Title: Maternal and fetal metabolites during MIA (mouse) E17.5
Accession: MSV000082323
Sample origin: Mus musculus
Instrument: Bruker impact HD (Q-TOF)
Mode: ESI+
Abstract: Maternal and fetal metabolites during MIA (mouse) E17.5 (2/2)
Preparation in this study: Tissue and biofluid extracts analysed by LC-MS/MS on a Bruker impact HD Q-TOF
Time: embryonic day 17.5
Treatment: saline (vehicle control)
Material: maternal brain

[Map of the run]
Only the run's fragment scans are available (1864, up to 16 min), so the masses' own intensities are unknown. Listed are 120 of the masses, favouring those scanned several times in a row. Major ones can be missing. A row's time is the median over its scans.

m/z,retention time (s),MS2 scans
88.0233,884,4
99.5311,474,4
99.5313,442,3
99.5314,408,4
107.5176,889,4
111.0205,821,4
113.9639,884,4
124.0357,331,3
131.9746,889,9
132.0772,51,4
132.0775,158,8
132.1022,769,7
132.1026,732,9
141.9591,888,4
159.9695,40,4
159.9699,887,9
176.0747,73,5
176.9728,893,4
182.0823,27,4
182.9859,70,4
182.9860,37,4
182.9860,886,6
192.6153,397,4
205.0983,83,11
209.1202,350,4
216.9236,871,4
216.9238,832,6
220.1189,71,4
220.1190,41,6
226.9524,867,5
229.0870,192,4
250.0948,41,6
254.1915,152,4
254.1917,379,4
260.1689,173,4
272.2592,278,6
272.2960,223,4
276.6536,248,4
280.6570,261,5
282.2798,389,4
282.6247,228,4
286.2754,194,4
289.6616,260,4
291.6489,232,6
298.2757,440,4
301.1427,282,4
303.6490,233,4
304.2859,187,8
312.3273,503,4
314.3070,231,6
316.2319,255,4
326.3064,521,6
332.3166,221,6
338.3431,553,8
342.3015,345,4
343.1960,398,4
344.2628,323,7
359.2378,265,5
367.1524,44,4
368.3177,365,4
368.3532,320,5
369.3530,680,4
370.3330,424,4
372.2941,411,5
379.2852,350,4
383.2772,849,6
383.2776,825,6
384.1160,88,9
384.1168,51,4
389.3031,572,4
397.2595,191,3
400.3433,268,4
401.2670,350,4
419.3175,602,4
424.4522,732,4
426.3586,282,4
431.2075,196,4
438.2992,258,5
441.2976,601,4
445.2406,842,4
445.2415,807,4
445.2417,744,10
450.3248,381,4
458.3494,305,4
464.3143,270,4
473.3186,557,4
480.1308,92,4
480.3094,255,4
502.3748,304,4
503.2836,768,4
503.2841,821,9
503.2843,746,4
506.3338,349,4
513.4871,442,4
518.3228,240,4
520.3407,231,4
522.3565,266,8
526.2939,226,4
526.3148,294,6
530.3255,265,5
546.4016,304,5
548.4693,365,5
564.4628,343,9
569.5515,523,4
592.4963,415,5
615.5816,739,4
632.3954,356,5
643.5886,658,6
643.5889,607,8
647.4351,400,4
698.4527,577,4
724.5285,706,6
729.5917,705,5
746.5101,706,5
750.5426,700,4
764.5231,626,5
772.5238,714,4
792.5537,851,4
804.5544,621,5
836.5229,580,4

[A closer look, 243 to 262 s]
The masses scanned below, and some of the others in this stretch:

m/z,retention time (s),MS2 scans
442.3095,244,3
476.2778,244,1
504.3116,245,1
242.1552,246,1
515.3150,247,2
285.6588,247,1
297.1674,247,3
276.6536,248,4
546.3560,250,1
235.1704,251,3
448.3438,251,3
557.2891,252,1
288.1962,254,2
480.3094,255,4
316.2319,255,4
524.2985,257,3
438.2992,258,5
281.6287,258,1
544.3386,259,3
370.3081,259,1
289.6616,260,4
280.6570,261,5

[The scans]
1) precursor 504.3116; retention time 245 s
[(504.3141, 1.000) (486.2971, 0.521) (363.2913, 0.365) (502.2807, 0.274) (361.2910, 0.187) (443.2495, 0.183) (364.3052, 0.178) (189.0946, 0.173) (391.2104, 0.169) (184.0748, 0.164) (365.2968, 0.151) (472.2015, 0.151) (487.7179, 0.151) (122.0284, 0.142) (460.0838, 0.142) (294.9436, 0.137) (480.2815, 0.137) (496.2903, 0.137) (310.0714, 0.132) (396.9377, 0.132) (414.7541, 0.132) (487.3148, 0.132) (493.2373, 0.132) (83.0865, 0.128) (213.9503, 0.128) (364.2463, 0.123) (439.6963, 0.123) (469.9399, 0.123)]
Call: Neutral losses: C2H8NO4P to 363.2913. Small ions: 83.0865 C6H11+. No formula scored well. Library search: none.

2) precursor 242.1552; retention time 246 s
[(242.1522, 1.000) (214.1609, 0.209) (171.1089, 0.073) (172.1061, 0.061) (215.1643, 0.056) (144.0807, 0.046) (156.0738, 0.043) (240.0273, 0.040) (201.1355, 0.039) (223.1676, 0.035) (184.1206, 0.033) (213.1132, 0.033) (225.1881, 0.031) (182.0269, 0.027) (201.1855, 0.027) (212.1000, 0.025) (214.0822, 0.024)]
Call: Neutral losses: CO to 214.1609. Small ions: 144.0807 C10H10N+. No formula scored well. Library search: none.

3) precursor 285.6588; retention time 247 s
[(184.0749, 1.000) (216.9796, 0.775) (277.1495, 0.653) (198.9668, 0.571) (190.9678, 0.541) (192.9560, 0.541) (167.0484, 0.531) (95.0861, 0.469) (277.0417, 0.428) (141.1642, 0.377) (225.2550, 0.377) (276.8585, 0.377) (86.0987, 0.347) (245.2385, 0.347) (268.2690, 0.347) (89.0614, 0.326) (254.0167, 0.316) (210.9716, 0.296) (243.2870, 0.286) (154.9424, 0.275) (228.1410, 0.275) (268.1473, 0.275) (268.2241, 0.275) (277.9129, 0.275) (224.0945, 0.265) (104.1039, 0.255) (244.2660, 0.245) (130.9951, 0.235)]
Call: No formula scored well. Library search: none.

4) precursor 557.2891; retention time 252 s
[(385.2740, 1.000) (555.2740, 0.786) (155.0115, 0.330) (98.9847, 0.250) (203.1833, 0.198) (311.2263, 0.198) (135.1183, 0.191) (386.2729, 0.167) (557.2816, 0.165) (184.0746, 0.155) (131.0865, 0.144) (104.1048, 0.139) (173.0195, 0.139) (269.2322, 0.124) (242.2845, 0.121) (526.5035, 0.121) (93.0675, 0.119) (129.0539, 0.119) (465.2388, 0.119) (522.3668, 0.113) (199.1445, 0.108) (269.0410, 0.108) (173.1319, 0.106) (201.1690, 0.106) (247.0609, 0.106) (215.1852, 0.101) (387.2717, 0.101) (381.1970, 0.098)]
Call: Small ions: 173.1319 C13H17+, 131.0865 C10H11+. No formula scored well. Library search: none.

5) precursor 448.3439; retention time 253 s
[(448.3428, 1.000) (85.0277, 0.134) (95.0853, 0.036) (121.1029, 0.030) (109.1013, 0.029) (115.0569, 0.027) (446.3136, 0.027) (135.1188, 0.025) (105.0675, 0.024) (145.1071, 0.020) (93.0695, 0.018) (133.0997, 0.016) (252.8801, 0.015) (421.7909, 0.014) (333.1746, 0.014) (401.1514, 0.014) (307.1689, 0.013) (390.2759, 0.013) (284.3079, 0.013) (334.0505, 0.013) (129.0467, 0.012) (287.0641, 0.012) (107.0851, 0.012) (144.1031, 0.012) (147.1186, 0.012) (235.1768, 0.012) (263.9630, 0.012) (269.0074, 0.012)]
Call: Composition C27H46NO4+; not identified further.

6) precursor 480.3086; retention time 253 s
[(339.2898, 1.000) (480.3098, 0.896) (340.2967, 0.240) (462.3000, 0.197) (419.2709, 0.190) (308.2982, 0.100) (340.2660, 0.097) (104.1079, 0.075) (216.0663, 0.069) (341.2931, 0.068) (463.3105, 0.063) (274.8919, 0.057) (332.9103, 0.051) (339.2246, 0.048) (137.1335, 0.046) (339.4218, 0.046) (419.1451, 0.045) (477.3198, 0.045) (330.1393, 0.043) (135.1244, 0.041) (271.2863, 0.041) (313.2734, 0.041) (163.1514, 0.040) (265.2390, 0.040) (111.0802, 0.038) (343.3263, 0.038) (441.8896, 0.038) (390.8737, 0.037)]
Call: Fragments are those of a lysophosphatidylethanolamine. Mass fits LPE 18:1, C23H46NO7P, as [M+H]+.
Peak assignments:
m/z 137.1335 C10H17+
m/z 313.2734 C19H37O3+
m/z 339.2898 C21H39O3+
m/z 462.3000 C23H45NO6P+ (loss of H2O)
m/z 480.3098 C23H47NO7P+ (precursor)

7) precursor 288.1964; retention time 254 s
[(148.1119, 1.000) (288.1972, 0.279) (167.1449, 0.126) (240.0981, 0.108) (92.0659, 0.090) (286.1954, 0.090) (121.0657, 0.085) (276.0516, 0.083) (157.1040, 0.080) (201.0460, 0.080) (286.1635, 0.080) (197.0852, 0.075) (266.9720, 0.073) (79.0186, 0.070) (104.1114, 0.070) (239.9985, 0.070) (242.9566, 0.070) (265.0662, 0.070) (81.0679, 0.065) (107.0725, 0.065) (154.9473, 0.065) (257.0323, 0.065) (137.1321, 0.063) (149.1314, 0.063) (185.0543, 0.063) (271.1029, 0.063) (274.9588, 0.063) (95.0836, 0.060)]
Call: Composition C18H26NO2+; not identified further. Estimated probability 0.94.
Peak assignments:
m/z 79.0186 C5H3O+
m/z 121.0657 C8H9O+
m/z 137.1321 C10H17+
m/z 148.1119 C10H14N+

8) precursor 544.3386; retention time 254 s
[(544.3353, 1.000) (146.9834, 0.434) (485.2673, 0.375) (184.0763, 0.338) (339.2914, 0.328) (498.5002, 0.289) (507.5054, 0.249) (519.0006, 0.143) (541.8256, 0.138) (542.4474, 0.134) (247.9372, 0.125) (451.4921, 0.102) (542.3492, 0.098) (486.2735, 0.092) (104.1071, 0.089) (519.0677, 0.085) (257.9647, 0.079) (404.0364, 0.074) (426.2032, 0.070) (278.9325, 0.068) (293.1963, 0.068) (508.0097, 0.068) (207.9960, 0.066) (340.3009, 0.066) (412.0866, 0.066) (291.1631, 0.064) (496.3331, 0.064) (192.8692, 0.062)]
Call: Tentative composition C26H52NNaO7P+.

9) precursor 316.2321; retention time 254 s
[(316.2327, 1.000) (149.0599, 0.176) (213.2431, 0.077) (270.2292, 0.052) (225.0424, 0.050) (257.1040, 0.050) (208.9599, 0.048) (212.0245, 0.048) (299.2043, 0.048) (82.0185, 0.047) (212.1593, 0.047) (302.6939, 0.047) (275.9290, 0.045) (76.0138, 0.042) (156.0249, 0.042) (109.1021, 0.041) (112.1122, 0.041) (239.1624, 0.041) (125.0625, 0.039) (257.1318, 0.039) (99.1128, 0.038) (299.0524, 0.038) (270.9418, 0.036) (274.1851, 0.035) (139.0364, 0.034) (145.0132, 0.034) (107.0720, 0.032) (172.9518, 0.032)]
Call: Neutral losses: NH3 to 299.2043, C3H6 to 274.1851. Small ions: 112.1122 C7H14N+, 109.1021 C8H13+. No formula scored well. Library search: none.

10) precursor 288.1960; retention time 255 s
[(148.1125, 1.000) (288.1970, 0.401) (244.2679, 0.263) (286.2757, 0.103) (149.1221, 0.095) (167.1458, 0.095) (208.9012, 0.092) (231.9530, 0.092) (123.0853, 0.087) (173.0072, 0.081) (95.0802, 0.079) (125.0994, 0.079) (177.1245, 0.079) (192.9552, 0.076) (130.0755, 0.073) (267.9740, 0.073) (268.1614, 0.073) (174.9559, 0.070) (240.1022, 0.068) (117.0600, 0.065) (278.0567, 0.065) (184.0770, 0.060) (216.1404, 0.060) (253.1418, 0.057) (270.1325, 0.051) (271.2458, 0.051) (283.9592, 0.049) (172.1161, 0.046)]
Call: Tentative composition C18H26NO2+. Estimated probability 0.57.
Peak assignments:
m/z 148.1125 C10H14N+
m/z 288.1970 C18H26NO2+ (precursor)

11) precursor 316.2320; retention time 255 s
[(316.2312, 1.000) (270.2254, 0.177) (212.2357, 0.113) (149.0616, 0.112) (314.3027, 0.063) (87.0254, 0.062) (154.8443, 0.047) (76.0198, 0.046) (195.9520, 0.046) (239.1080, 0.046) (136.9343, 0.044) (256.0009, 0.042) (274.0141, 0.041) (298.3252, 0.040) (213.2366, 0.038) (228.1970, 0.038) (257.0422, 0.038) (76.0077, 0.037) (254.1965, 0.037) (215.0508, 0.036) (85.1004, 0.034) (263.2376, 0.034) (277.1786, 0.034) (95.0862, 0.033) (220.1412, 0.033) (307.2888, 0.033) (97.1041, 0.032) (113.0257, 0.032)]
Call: Neutral losses: CH2O2 to 270.2254. Small ions: 95.0862 C7H11+. No formula scored well. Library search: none.

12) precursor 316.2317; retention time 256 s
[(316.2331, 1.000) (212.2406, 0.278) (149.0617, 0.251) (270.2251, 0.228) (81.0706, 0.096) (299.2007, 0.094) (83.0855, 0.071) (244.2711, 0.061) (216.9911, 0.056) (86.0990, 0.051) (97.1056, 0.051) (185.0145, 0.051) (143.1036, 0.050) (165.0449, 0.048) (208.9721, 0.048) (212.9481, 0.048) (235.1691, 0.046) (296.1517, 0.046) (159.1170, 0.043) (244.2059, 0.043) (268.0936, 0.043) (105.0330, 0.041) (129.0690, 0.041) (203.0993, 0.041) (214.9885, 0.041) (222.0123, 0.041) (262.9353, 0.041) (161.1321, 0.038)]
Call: Neutral losses: CH2O2 to 270.2251. Small ions: 83.0855 C6H11+, 81.0706 C6H9+. No formula scored well. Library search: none.

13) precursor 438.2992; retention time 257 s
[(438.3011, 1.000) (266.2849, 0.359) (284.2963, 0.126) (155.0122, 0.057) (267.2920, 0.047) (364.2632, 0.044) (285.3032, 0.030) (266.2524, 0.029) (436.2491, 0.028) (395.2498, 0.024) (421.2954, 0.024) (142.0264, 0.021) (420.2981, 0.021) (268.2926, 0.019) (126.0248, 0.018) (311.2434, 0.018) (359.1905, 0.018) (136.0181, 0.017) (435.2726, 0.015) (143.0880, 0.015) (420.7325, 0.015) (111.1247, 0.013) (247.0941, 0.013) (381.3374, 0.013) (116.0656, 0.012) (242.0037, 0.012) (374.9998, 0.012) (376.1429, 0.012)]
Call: A weak lead: LPE O-16:1, C21H44NO6P, [M+H]+. Estimated probability 0.58.
Peak assignments:
m/z 142.0264 C2H9NO4P+
m/z 266.2849 C18H36N+
m/z 284.2963 C18H38NO+
m/z 364.2632 C18H39NO4P+ (loss of C3H6O2)
m/z 438.3011 C21H45NO6P+ (precursor)

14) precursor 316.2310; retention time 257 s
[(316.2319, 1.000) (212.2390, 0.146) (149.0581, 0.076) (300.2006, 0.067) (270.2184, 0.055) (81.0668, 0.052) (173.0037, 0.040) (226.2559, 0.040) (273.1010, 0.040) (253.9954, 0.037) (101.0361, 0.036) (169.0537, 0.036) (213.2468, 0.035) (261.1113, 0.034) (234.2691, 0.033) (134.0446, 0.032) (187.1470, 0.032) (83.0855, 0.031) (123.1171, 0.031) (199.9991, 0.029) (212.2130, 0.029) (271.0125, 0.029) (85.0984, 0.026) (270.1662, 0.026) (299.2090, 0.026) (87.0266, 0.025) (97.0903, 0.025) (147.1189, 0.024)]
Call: Small ions: 123.1171 C9H15+, 83.0855 C6H11+. No formula scored well. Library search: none.

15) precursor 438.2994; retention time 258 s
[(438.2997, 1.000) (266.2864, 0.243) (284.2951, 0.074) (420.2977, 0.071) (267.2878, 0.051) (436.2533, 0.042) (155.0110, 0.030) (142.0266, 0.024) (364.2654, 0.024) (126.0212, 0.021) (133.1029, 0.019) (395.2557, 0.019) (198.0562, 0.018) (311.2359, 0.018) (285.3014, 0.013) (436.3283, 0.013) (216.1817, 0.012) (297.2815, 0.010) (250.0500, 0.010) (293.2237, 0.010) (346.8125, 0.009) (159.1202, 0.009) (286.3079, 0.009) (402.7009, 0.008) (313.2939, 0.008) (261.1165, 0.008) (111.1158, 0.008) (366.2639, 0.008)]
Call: Composition C21H45NO6P+; not identified further.

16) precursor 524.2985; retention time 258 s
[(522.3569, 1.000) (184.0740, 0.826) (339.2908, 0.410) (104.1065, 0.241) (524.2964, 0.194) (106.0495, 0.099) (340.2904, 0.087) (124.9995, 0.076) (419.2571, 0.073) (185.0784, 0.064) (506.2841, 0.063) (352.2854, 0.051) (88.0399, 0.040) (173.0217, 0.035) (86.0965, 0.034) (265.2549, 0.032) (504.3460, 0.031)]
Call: Composition C24H47NO9P+; not identified further. Estimated probability 1.00.
Peak assignments:
m/z 88.0399 C3H6NO2+
m/z 104.1065 C5H14NO+
m/z 106.0495 C3H8NO3+
m/z 124.9995 C2H6O4P+
m/z 184.0740 C5H15NO4P+
m/z 339.2908 C21H39O3+
m/z 352.2854 C21H38NO3+
m/z 419.2571 C21H40O6P+
m/z 524.2964 C24H47NO9P+ (precursor)

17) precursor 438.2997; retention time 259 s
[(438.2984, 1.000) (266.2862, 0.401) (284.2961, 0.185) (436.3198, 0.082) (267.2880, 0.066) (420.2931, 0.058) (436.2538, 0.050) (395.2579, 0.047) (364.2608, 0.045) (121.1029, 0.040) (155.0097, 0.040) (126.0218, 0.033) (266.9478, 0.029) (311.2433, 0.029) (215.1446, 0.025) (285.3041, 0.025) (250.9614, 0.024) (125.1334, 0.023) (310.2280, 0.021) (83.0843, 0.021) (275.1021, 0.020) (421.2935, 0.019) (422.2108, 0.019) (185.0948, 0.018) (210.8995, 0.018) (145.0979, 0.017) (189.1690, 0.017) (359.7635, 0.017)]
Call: Composition C21H45NO6P+; not identified further.

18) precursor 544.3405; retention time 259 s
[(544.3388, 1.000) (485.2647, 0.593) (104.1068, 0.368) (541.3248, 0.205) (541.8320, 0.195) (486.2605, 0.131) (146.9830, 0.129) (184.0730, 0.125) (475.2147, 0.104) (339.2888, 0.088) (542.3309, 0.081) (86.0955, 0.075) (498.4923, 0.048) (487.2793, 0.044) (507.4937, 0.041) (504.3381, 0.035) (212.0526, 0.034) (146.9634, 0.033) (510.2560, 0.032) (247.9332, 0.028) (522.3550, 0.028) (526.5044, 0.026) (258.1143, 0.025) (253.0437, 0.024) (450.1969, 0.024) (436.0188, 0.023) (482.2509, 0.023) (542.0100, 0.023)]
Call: Ion C26H52NNaO7P+, likely [M+Na]+ of C26H52NO7P; structure open. Estimated probability 0.94. Likely class: Glycerophospholipids.
Peak assignments:
m/z 104.1068 C5H14NO+
m/z 485.2647 C23H43NaO7P+ (loss of C3H9N)
m/z 486.2605 C22H42NNaO7P+ (loss of C4H10)
m/z 487.2793 C23H45NaO7P+ (loss of C3H7N)
m/z 544.3388 C26H52NNaO7P+ (precursor)

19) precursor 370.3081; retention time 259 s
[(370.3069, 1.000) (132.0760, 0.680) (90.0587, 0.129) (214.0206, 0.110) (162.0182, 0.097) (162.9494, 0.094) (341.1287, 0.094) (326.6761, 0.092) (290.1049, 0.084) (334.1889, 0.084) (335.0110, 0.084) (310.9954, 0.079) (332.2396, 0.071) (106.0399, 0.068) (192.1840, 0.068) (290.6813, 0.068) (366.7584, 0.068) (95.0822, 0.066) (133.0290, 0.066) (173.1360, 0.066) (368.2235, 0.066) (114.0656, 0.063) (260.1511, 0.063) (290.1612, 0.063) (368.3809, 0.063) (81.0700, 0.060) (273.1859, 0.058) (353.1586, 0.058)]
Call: Small ions: 114.0656 C4H8N3O+, 106.0399 C5H4N3+, 81.0700 C6H9+. No formula scored well. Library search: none.

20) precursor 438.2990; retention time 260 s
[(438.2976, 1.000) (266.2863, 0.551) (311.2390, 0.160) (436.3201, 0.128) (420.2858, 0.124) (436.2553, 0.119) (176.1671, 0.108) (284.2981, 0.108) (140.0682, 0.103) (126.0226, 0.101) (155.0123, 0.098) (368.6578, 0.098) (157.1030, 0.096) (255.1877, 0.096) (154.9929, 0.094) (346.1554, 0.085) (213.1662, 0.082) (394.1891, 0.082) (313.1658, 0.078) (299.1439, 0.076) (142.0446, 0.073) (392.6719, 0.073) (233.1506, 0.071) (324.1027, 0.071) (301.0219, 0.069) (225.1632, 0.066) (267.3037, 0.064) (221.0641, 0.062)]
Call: Tentative composition C21H45NO6P+.

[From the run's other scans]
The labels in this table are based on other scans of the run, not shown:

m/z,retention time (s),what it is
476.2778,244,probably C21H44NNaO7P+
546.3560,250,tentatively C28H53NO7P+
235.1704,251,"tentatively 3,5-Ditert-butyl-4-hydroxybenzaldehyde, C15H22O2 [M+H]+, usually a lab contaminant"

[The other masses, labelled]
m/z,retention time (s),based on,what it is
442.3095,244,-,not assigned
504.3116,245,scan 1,not assigned
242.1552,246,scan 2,not assigned
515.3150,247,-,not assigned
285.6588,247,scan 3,not assigned
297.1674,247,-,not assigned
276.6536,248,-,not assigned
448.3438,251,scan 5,probably C27H46NO4+
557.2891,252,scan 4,not assigned
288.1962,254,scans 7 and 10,C18H26NO2+
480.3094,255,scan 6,"LPE 18:1, C23H46NO7P [M+H]+"
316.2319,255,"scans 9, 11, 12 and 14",not assigned
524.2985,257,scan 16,C24H47NO9P+
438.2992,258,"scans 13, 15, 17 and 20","tentatively LPE O-16:1, C21H44NO6P [M+H]+"
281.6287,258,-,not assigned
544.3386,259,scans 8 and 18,probably C26H52NO7P [M+Na]+
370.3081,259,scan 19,not assigned
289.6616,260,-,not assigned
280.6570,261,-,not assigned